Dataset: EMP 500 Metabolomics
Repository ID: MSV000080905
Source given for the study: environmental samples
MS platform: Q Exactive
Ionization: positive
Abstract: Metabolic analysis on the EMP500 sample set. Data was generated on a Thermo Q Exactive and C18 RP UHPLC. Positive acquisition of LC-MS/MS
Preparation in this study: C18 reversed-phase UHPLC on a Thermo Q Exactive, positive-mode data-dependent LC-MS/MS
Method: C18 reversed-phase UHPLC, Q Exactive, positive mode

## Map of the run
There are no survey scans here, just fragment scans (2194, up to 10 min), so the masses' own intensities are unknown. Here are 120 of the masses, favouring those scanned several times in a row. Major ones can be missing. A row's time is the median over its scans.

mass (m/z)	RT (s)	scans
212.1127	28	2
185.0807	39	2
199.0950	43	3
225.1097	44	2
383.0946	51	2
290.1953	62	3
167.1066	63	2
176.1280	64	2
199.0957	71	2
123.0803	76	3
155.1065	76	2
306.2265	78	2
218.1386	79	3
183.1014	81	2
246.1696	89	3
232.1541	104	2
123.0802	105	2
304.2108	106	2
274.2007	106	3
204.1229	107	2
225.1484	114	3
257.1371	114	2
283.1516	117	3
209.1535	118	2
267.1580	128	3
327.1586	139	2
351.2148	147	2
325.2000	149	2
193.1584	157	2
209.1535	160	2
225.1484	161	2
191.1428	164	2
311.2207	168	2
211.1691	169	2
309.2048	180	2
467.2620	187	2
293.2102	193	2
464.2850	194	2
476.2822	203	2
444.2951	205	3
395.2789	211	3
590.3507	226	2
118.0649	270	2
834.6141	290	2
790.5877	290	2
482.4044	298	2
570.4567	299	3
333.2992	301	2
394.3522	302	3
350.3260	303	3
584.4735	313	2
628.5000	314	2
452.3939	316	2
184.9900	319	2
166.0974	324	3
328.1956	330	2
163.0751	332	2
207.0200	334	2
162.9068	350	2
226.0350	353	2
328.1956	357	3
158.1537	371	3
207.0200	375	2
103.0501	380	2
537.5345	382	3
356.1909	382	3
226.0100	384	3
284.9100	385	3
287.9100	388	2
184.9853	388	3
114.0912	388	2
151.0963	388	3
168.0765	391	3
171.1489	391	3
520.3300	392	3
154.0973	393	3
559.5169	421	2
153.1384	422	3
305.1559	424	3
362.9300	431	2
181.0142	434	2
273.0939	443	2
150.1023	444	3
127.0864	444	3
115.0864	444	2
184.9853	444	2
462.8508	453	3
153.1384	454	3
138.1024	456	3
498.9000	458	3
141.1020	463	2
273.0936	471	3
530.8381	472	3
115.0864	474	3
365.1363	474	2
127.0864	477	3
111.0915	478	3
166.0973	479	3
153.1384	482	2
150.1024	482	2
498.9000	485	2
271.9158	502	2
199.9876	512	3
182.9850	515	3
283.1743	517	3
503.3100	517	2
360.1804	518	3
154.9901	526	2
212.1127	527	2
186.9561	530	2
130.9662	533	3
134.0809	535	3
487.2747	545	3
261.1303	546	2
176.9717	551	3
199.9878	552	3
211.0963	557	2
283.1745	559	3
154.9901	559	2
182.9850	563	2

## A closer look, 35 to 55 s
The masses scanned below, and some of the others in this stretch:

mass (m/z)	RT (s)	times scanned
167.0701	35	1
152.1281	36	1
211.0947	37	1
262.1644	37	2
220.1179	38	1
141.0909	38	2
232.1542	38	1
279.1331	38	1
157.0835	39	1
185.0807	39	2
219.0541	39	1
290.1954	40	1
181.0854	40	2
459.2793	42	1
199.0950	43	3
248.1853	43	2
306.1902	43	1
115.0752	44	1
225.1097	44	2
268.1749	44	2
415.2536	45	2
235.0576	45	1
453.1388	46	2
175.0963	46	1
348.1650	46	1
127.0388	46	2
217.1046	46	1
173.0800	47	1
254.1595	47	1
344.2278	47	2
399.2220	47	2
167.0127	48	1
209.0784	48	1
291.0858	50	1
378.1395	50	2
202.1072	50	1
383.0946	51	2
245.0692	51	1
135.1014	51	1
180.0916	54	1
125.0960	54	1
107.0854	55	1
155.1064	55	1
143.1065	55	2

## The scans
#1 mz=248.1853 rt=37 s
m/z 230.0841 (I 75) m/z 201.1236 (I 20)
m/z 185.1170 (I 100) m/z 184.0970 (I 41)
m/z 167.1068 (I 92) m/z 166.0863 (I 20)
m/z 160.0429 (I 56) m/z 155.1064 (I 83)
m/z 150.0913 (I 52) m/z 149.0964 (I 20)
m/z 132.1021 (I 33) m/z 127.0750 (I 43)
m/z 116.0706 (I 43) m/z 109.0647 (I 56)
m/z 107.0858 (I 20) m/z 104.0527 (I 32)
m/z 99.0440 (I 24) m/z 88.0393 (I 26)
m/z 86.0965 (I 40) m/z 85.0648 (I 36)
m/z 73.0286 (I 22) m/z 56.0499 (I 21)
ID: Ion formula C12H26NO4+; adduct and structure open.
Fragment ions: 185.1170 C10H17O3+ | 167.1068 C10H15O2+ | 155.1064 C9H15O2+ | 150.0913 C9H12NO+ | 149.0964 C10H13O+ | 127.0750 C7H11O2+ | 109.0647 C7H9O+ | 107.0858 C8H11+ | 99.0440 C5H7O2+ | 85.0648 C5H9O+ (loss of C7H17NO3) | 73.0286 C3H5O2+ (loss of C9H21NO2)

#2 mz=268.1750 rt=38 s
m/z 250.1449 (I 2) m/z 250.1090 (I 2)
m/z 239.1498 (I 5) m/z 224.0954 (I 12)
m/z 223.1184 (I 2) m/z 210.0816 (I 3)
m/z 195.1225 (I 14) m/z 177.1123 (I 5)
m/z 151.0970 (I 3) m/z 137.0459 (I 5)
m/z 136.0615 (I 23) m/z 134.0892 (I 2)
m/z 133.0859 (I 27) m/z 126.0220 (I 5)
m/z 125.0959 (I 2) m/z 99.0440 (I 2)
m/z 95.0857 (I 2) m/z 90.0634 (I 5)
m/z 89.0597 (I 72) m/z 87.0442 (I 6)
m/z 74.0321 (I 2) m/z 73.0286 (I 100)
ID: Ion C11H26NO6+, likely [M+NH4]+ of C11H22O6; structure open.
Fragment ions: 239.1498 C10H23O6+ (loss of CH3N) | 195.1225 C8H19O5+ (loss of C3H7NO) | 177.1123 C8H17O4+ (loss of C3H9NO2) | 133.0859 C6H13O3+ (loss of C5H13NO3) | 89.0597 C4H9O2+ (loss of C7H17NO4) | 87.0442 C4H7O2+ | 73.0286 C3H5O2+
Chance of each structure for C11H22O6 [M+NH4]+: CCOCCOCCOCCOCCOC=O (in silico): 0.10 | 3-[2-[2-[2-(2-hydroxyethoxy)ethoxy]ethoxy]ethoxy]propanal, O=CCCOCCOCCOCCOCCO: 0.09 | 2-[2-[2-[2-(oxiran-2-ylmethoxy)ethoxy]ethoxy]ethoxy]ethanol, OCCOCCOCCOCCOCC1CO1: 0.04 | something else: 0.77

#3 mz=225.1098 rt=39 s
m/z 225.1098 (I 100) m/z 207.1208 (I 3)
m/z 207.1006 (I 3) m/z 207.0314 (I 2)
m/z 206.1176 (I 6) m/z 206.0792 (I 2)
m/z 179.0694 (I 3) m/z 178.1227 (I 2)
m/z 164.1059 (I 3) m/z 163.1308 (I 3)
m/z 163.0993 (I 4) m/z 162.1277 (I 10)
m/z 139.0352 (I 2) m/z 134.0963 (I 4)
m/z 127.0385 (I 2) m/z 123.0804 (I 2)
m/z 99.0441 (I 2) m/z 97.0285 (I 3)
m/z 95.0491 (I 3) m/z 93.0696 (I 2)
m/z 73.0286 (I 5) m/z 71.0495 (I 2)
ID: Ion formula probably C10H18NaO4+. A better scan would help confirm this.

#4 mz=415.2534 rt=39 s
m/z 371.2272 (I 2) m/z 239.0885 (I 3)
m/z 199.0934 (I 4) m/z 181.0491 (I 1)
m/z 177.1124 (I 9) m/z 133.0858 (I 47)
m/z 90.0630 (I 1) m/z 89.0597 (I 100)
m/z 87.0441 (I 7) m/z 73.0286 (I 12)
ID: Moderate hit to Nonaethylene glycol, OCCOCCOCCOCCOCCOCCOCCOCCOCCO; C18H38O10 as [M+H]+. The formula is firmer than the structure. Class: Organic oxygen compounds / Organooxygen compounds.
Fragment ions: 371.2272 C16H35O9+ (loss of C2H4O) | 177.1124 C8H17O4+ | 133.0858 C6H13O3+ | 89.0597 C4H9O2+ | 87.0441 C4H7O2+

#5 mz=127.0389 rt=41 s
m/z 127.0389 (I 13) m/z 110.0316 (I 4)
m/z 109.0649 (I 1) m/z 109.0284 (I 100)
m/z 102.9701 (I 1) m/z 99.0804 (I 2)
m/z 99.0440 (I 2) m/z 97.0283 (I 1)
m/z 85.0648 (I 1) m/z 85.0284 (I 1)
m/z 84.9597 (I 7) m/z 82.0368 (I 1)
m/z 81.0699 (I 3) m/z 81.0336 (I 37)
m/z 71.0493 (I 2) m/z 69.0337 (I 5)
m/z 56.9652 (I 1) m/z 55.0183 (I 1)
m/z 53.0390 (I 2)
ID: Ion formula C6H7O3+; adduct and structure open.
Fragment ions: 127.0389 C6H7O3+ (precursor) | 109.0284 C6H5O2+ (loss of H2O) | 81.0336 C5H5O+ (loss of CH2O2) | 69.0337 C4H5O+ (loss of C2H2O2)

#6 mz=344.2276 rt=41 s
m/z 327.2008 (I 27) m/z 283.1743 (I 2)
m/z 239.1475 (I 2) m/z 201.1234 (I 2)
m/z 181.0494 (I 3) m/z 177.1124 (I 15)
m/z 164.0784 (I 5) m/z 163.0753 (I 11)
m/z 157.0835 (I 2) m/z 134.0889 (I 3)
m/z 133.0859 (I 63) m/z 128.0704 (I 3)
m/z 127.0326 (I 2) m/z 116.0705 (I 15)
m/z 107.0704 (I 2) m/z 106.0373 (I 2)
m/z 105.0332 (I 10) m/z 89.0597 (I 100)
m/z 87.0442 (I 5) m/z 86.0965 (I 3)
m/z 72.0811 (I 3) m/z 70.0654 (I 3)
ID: heptaethylene glycol, OCCOCCOCCOCCOCCOCCOCCO; C14H30O8, [M+NH4]+. No standard was run. Class: Organooxygen compounds.
Fragment ions: 327.2008 C14H31O8+ (loss of NH3) | 177.1124 C8H17O4+ from *CCOCCOCCOCCO | 163.0753 C10H11O2+ | 133.0859 C6H13O3+ from *CCOCCOCCO | 105.0332 C7H5O+ | 89.0597 C4H9O2+ from *CCOCCO | 87.0442 C4H7O2+
Chance of each structure for C14H30O8 [M+NH4]+: heptaethylene glycol, OCCOCCOCCOCCOCCOCCOCCO: 0.93 | something else: 0.07

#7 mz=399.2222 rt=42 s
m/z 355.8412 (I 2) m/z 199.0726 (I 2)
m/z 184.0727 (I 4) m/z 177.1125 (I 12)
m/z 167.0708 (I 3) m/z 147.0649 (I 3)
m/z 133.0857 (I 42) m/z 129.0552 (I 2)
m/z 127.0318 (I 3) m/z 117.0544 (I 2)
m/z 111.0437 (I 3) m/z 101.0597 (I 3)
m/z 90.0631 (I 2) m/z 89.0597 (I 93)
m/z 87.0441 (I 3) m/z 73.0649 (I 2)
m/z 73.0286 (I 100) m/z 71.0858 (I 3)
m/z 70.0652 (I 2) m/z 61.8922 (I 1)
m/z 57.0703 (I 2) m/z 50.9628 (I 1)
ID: Ion C17H35O10+, likely [M+H]+ of C17H34O10; structure open.
Fragment ions: 177.1125 C8H17O4+ | 133.0857 C6H13O3+ | 89.0597 C4H9O2+ | 73.0286 C3H5O2+
Chance of each structure for C17H34O10 [M+H]+: O=COCCOCCOCCOCCOCCOCCOCCOCCO (in silico): 0.17 | O=C(O)CCOCCOCCOCCOCCOCCOCCOCCO: 0.15 | something else: 0.68

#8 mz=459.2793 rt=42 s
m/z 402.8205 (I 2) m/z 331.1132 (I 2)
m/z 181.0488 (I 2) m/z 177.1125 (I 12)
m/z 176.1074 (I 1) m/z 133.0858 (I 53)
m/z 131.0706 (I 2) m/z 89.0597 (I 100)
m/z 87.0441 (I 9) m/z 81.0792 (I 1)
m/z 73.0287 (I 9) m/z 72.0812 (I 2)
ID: Tentatively decaethylene glycol, OCCOCCOCCOCCOCCOCCOCCOCCOCCOCCO (C20H42O11, [M+H]+). Class: Organooxygen compounds.
Fragment ions: 177.1125 C8H17O4+ | 133.0858 C6H13O3+ | 89.0597 C4H9O2+ | 87.0441 C4H7O2+ | 73.0287 C3H5O2+
Chance of each structure for C20H42O11 [M+H]+: decaethylene glycol, OCCOCCOCCOCCOCCOCCOCCOCCOCCOCCO: 0.67 | something else: 0.33

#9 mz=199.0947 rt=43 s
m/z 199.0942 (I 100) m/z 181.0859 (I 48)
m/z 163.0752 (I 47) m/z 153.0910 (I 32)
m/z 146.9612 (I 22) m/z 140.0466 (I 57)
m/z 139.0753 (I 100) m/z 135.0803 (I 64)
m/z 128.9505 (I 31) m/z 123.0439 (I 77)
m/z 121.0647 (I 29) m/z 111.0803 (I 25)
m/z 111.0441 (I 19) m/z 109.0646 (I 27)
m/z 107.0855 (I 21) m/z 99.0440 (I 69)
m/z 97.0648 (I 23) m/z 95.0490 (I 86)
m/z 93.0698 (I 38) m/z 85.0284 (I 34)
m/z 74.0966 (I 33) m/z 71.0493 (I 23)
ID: Fragments with one fitting formula: 135.0803 C9H11O+, 123.0439 C7H7O2+, 121.0647 C8H9O+, 111.0803 C7H11O+, 111.0441 C6H7O2+, 109.0646 C7H9O+, 107.0855 C8H11+, 99.0440 C5H7O2+, 97.0648 C6H9O+, 95.0490 C6H7O+, 93.0698 C7H9+, 85.0284 C4H5O2+, 71.0493 C4H7O+. Formula: undetermined. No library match.

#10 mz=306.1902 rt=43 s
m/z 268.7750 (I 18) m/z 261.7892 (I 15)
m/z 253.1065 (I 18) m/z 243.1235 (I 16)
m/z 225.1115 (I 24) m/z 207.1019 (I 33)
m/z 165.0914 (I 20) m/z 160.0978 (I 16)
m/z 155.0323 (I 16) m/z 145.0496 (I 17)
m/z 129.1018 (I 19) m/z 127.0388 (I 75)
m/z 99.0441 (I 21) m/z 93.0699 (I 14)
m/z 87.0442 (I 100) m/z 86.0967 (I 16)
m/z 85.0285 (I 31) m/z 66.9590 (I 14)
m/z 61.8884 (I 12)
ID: Ion formula probably C14H28NO6+.
Fragment ions: 243.1235 C12H19O5+ | 225.1115 C12H17O4+ | 207.1019 C12H15O3+ | 165.0914 C10H13O2+ | 145.0496 C6H9O4+ (loss of C8H19NO2) | 127.0388 C6H7O3+ | 99.0441 C5H7O2+ | 93.0699 C7H9+ | 87.0442 C4H7O2+ | 86.0967 C5H12N+ | 85.0285 C4H5O2+
Chance of each structure for C14H27NO6 [M+H]+: amiprilose, CN(C)CCCOC1C(C(O)CO)OC2OC(C)(C)OC21: 0.13 | something else: 0.87

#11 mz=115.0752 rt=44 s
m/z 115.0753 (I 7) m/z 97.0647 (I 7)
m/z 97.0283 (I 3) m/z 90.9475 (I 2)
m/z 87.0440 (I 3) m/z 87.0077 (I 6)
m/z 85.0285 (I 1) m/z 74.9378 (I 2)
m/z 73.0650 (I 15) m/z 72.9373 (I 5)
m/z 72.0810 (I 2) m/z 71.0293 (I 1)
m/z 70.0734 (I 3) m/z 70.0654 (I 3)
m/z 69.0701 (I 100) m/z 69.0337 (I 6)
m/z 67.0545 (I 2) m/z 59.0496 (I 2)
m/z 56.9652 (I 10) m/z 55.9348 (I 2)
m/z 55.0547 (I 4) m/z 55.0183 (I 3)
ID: Ion C6H11O2+, likely [M+H]+ of C6H10O2; structure open. Class: Lactones.
Fragment ions: 115.0753 C6H11O2+ (precursor) | 97.0647 C6H9O+ (loss of H2O) | 73.0650 C4H9O+ (loss of C2H2O) | 69.0701 C5H9+ (loss of CH2O2) | 69.0337 C4H5O+ (loss of C2H6O)
Chance of each structure for C6H10O2 [M+H]+: Caprolactone, O=C1CCCCCO1: 0.31 | 5-Hexanolide, CC1CCCC(=O)O1: 0.05 | Gamma-Caprolactone, CCC1CCC(=O)O1: 0.04 | something else: 0.60

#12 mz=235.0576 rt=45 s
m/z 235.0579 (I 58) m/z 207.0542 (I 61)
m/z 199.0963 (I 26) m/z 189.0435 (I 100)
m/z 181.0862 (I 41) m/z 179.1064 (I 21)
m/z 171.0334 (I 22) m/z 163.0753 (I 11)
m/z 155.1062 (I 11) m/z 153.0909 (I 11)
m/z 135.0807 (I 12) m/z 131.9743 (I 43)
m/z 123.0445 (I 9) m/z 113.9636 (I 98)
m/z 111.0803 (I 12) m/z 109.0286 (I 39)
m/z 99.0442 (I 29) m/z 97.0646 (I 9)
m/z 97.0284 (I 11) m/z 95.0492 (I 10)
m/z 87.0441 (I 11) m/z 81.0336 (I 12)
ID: Ion formula probably C10H12NaO5+. This ion alone may not settle the call. Much of the strong signal is not assigned to this ion.

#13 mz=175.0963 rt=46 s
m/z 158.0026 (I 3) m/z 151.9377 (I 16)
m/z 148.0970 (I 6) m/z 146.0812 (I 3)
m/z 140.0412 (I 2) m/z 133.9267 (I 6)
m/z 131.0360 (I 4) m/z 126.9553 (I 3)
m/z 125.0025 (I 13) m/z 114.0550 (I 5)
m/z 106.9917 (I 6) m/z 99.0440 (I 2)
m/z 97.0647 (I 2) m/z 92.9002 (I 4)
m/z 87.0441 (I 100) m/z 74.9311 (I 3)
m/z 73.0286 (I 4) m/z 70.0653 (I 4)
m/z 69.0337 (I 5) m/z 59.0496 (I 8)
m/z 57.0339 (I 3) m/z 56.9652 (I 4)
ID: Ion C8H15O4+, likely [M+H]+ of C8H14O4; structure open.
Fragment ions: 87.0441 C4H7O2+ (loss of C4H8O2) | 69.0337 C4H5O+ (loss of C4H10O3) | 59.0496 C3H7O+ (loss of C5H8O3)
Chance of each structure for C8H14O4 [M+H]+: Fructone, CCOC(=O)CC1(C)OCCO1: 0.35 | propyl 1,4-dioxane-2-carboxylate, CCCOC(=O)C1COCCO1: 0.13 | propan-2-yl 1,4-dioxane-2-carboxylate, CC(C)OC(=O)C1COCCO1: 0.04 | something else: 0.48

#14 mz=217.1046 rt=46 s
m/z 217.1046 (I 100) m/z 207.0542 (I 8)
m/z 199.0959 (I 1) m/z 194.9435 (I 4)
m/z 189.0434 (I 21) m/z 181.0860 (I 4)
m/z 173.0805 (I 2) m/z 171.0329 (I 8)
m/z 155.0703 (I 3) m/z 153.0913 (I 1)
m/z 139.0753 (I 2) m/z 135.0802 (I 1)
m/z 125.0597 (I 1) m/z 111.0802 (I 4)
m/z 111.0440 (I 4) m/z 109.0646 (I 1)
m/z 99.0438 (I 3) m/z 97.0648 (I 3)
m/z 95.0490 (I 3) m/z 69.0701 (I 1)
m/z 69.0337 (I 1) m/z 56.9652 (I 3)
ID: Ion formula probably C9H14N4NaO+. A better scan would help confirm this.

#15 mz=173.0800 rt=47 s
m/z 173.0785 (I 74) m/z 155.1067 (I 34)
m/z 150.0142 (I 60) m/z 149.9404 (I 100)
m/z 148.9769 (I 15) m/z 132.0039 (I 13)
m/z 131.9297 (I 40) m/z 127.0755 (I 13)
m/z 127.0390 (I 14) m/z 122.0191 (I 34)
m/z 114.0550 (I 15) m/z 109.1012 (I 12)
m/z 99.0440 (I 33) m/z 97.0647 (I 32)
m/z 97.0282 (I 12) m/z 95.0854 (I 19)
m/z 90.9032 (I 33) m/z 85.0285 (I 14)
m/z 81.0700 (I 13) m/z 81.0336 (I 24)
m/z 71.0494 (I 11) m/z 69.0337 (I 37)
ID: Neutral losses: CH2O2 to 127.0755, C2H6O to 127.0390. Fragments with one fitting formula: 127.0755 C7H11O2+, 127.0390 C6H7O3+, 114.0550 C5H8NO2+, 99.0440 C5H7O2+, 97.0647 C6H9O+, 97.0282 C5H5O2+, 95.0854 C7H11+, 85.0285 C4H5O2+, 81.0700 C6H9+, 81.0336 C5H5O+, 71.0494 C4H7O+, 69.0337 C4H5O+. Formula: undetermined. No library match.

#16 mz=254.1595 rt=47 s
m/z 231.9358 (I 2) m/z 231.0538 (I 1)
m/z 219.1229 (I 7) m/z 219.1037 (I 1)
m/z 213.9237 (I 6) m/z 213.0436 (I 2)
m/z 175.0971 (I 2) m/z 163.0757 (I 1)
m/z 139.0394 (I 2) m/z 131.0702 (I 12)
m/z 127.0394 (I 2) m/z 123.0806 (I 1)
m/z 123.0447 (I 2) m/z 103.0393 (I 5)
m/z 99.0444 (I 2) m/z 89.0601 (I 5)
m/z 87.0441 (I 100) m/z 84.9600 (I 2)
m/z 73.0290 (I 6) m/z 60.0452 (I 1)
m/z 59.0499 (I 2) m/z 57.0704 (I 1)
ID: Ion C10H24NO6+, likely [M+NH4]+ of C10H20O6; structure open.
Fragment ions: 219.1229 C10H19O5+ (loss of H2O + NH3) | 131.0702 C6H11O3+ | 103.0393 C4H7O3+ | 89.0601 C4H9O2+ (loss of C6H15NO4) | 87.0441 C4H7O2+ | 73.0290 C3H5O2+
Chance of each structure for C10H20O6 [M+NH4]+: O=CCOCCOCCOCCOCCO: 0.07 | 2-[2-[2-(2-hydroxyethoxy)ethoxy]ethoxy]ethyl acetate, CC(=O)OCCOCCOCCOCCO (in silico): 0.03 | something else: 0.90

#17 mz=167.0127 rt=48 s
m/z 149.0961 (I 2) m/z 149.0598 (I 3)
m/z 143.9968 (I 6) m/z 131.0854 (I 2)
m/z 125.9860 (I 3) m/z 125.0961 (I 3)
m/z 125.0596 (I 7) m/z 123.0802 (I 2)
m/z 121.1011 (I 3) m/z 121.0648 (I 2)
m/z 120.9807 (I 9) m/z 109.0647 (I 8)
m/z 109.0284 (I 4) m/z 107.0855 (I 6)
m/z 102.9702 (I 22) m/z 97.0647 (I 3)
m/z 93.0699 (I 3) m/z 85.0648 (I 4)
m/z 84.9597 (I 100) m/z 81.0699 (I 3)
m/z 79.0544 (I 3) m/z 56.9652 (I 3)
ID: Probably not a sample metabolite as such: calcium adduct ion, CaC5H7N2O2+.

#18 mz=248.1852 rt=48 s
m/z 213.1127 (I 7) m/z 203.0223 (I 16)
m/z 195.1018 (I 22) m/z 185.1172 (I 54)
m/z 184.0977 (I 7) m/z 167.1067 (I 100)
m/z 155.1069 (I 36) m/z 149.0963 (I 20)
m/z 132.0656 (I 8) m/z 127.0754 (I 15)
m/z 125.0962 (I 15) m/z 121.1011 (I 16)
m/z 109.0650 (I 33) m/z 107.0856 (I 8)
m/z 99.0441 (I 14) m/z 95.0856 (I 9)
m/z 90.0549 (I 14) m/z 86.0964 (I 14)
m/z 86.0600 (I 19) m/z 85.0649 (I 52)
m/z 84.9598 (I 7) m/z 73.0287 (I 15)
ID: Ion C12H26NO4+, likely [M+NH4]+ of C12H22O4; structure open.
Fragment ions: 185.1172 C10H17O3+ | 167.1067 C10H15O2+ | 155.1069 C9H15O2+ | 149.0963 C10H13O+ | 127.0754 C7H11O2+ | 125.0962 C8H13O+ | 121.1011 C9H13+ | 109.0650 C7H9O+ | 107.0856 C8H11+ | 99.0441 C5H7O2+ | 95.0856 C7H11+ | 85.0649 C5H9O+ (loss of C7H17NO3) | 73.0287 C3H5O2+ (loss of C9H21NO2)

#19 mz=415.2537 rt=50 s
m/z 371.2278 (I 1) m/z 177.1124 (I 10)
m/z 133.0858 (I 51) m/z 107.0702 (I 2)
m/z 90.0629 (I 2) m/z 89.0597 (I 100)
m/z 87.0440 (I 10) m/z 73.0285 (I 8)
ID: Tentative: Nonaethylene glycol (C18H38O10, [M+H]+), OCCOCCOCCOCCOCCOCCOCCOCCOCCO, or a close isomer. Belongs to Organic oxygen compounds > Organooxygen compounds.
Fragment ions: 371.2278 C16H35O9+ (loss of C2H4O) | 177.1124 C8H17O4+ | 133.0858 C6H13O3+ | 107.0702 C4H11O3+ | 89.0597 C4H9O2+ | 87.0440 C4H7O2+

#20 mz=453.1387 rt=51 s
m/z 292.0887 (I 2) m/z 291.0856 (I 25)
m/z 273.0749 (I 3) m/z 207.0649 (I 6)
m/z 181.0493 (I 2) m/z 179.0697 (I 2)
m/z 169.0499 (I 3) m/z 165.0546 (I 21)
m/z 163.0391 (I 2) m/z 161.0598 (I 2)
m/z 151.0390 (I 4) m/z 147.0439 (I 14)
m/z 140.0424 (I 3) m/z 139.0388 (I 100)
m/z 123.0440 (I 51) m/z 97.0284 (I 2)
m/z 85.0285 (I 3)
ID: [M+H]+ of C21H24O11; a weak lead is Catechin 7-O-glucopyranoside, OCC1OC(Oc2cc(O)c3c(c2)OC(c2ccc(O)c(O)c2)C(O)C3)C(O)C(O)C1O or something close to it. Class: Flavonoids.
Fragment ions: 291.0856 C15H15O6+ (loss of C6H10O5) | 207.0649 C11H11O4+ | 165.0546 C9H9O3+ | 147.0439 C9H7O2+ | 139.0388 C7H7O3+ | 123.0440 C7H7O2+

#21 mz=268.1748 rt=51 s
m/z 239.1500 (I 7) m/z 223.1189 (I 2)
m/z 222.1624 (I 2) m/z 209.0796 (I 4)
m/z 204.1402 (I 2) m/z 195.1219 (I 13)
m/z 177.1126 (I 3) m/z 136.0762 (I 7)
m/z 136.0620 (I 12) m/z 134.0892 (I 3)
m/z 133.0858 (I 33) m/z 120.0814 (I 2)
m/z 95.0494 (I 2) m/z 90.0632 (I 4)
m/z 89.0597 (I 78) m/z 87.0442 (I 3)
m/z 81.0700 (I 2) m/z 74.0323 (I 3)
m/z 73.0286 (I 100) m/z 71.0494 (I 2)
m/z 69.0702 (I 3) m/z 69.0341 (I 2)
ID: Ion C11H26NO6+, likely [M+NH4]+ of C11H22O6; structure open.
Fragment ions: 195.1219 C8H19O5+ (loss of C3H7NO) | 133.0858 C6H13O3+ (loss of C5H13NO3) | 89.0597 C4H9O2+ (loss of C7H17NO4) | 73.0286 C3H5O2+
Chance of each structure for C11H22O6 [M+NH4]+: CCOCCOCCOCCOCCOC=O (in silico): 0.10 | 3-[2-[2-[2-(2-hydroxyethoxy)ethoxy]ethoxy]ethoxy]propanal, O=CCCOCCOCCOCCOCCO: 0.09 | 2-[2-[2-[2-(oxiran-2-ylmethoxy)ethoxy]ethoxy]ethoxy]ethanol, OCCOCCOCCOCCOCC1CO1: 0.04 | something else: 0.77

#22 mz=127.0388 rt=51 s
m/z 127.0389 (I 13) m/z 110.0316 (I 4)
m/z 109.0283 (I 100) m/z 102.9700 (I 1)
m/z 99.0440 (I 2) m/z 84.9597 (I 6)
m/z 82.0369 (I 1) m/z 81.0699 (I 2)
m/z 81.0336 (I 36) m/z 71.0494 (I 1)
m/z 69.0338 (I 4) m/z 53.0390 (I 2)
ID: Ion formula C6H7O3+; adduct and structure open.
Fragment ions: 127.0389 C6H7O3+ (precursor) | 109.0283 C6H5O2+ (loss of H2O) | 81.0336 C5H5O+ (loss of CH2O2) | 69.0338 C4H5O+ (loss of C2H2O2)

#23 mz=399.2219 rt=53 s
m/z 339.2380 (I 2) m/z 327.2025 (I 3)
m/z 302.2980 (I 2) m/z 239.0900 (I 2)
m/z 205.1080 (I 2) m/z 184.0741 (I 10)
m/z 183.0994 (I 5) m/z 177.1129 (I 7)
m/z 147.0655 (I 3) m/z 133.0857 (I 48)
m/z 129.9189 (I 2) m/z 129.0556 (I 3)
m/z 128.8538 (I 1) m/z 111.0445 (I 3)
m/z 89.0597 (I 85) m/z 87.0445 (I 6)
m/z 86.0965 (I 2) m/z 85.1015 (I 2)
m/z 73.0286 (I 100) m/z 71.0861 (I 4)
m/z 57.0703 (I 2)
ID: Ion C17H35O10+, likely [M+H]+ of C17H34O10; structure open.
Fragment ions: 177.1129 C8H17O4+ | 133.0857 C6H13O3+ | 89.0597 C4H9O2+ | 87.0445 C4H7O2+ | 73.0286 C3H5O2+
Chance of each structure for C17H34O10 [M+H]+: O=COCCOCCOCCOCCOCCOCCOCCOCCO (in silico): 0.17 | O=C(O)CCOCCOCCOCCOCCOCCOCCOCCO: 0.15 | something else: 0.68

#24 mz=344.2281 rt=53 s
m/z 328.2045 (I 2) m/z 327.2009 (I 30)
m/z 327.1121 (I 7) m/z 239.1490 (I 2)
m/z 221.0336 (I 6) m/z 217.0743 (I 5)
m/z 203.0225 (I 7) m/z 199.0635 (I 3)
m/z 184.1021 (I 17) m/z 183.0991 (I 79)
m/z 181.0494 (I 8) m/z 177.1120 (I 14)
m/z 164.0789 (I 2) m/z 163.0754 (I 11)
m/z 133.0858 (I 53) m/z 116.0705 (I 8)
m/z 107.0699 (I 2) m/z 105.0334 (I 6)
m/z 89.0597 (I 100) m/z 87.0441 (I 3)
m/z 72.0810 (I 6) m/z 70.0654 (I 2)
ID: [M+NH4]+ of C14H30O8, probably heptaethylene glycol, OCCOCCOCCOCCOCCOCCOCCO. Class: Organooxygen compounds.
Fragment ions: 327.2009 C14H31O8+ (loss of NH3) | 177.1120 C8H17O4+ from *CCOCCOCCOCCO | 163.0754 C10H11O2+ | 133.0858 C6H13O3+ from *CCOCCOCCO | 105.0334 C7H5O+ | 89.0597 C4H9O2+ from *CCOCCO
Chance of each structure for C14H30O8 [M+NH4]+: heptaethylene glycol, OCCOCCOCCOCCOCCOCCOCCO: 0.79 | something else: 0.21

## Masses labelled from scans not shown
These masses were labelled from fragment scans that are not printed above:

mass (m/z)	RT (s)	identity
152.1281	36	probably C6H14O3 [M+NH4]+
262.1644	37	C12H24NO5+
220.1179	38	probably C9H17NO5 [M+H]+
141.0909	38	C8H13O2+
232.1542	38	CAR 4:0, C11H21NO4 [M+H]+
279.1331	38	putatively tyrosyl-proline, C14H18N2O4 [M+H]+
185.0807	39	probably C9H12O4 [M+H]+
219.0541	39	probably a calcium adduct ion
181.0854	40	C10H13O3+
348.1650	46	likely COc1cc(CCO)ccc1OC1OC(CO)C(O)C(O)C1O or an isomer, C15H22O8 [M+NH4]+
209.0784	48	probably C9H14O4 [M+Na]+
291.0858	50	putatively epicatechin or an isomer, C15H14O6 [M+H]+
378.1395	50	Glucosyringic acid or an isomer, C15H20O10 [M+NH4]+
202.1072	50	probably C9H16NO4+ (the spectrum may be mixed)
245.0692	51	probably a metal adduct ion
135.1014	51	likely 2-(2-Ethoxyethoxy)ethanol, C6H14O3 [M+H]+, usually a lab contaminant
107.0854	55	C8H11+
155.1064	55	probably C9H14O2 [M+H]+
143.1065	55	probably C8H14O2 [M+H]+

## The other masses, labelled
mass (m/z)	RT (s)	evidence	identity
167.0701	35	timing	probably [M+H-H2O]+ of the molecule that gives 185.0807 (C9H12O4)
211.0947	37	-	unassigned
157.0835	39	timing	probably [M+Na]+ of the molecule that gives 152.1281 (C6H14O3)
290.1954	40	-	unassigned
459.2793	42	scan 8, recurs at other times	tentatively decaethylene glycol, C20H42O11 [M+H]+, usually a lab contaminant (perhaps background, or a peak's tail)
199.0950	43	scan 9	unassigned
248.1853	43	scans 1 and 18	probably C12H22O4 [M+NH4]+
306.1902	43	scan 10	tentatively C14H28NO6+
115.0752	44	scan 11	probably C6H10O2 [M+H]+
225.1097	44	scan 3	tentatively C10H18NaO4+
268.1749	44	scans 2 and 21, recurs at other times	probably C11H22O6 [M+NH4]+ (perhaps background, or a peak's tail)
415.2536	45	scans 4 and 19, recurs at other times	tentatively Nonaethylene glycol or an isomer, C18H38O10 [M+H]+, usually a lab contaminant (perhaps background, or a peak's tail)
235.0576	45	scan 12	tentatively C10H12NaO5+ (the spectrum may be mixed)
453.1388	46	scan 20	tentatively Catechin 7-O-glucopyranoside or an isomer, C21H24O11 [M+H]+
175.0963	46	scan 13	probably C8H14O4 [M+H]+
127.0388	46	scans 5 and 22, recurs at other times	C6H7O3+ (perhaps background, or a peak's tail)
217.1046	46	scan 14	tentatively C9H14N4NaO+
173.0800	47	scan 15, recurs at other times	unassigned (perhaps background, or a peak's tail)
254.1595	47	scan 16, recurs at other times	probably C10H20O6 [M+NH4]+ (perhaps background, or a peak's tail)
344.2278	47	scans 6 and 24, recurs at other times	heptaethylene glycol, C14H30O8 [M+NH4]+, usually a lab contaminant (perhaps background, or a peak's tail)
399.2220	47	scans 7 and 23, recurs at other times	probably C17H34O10 [M+H]+ (perhaps background, or a peak's tail)
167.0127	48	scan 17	probably a calcium adduct ion
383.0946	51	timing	probably [M+Na]+ of the molecule that gives 378.1395 (Glucosyringic acid or an isomer)
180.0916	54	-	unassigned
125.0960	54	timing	probably [M+H-H2O]+ of the molecule that gives 143.1065 (C8H14O2)

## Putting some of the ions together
- At 36 s, 2 masses probably come from one molecule, C6H14O3: 152.1281 [M+NH4]+ and 157.0835 [M+Na]+.
- At 39 s, 2 masses probably come from one molecule, C9H12O4: 185.0807 [M+H]+ and 167.0701 [M+H-H2O]+.
- At 50 s, 2 masses probably come from one molecule, Glucosyringic acid or an isomer (C15H20O10): 378.1395 [M+NH4]+ and 383.0946 [M+Na]+.
- At 55 s, 2 masses probably come from one molecule, C8H14O2: 143.1065 [M+H]+ and 125.0960 [M+H-H2O]+.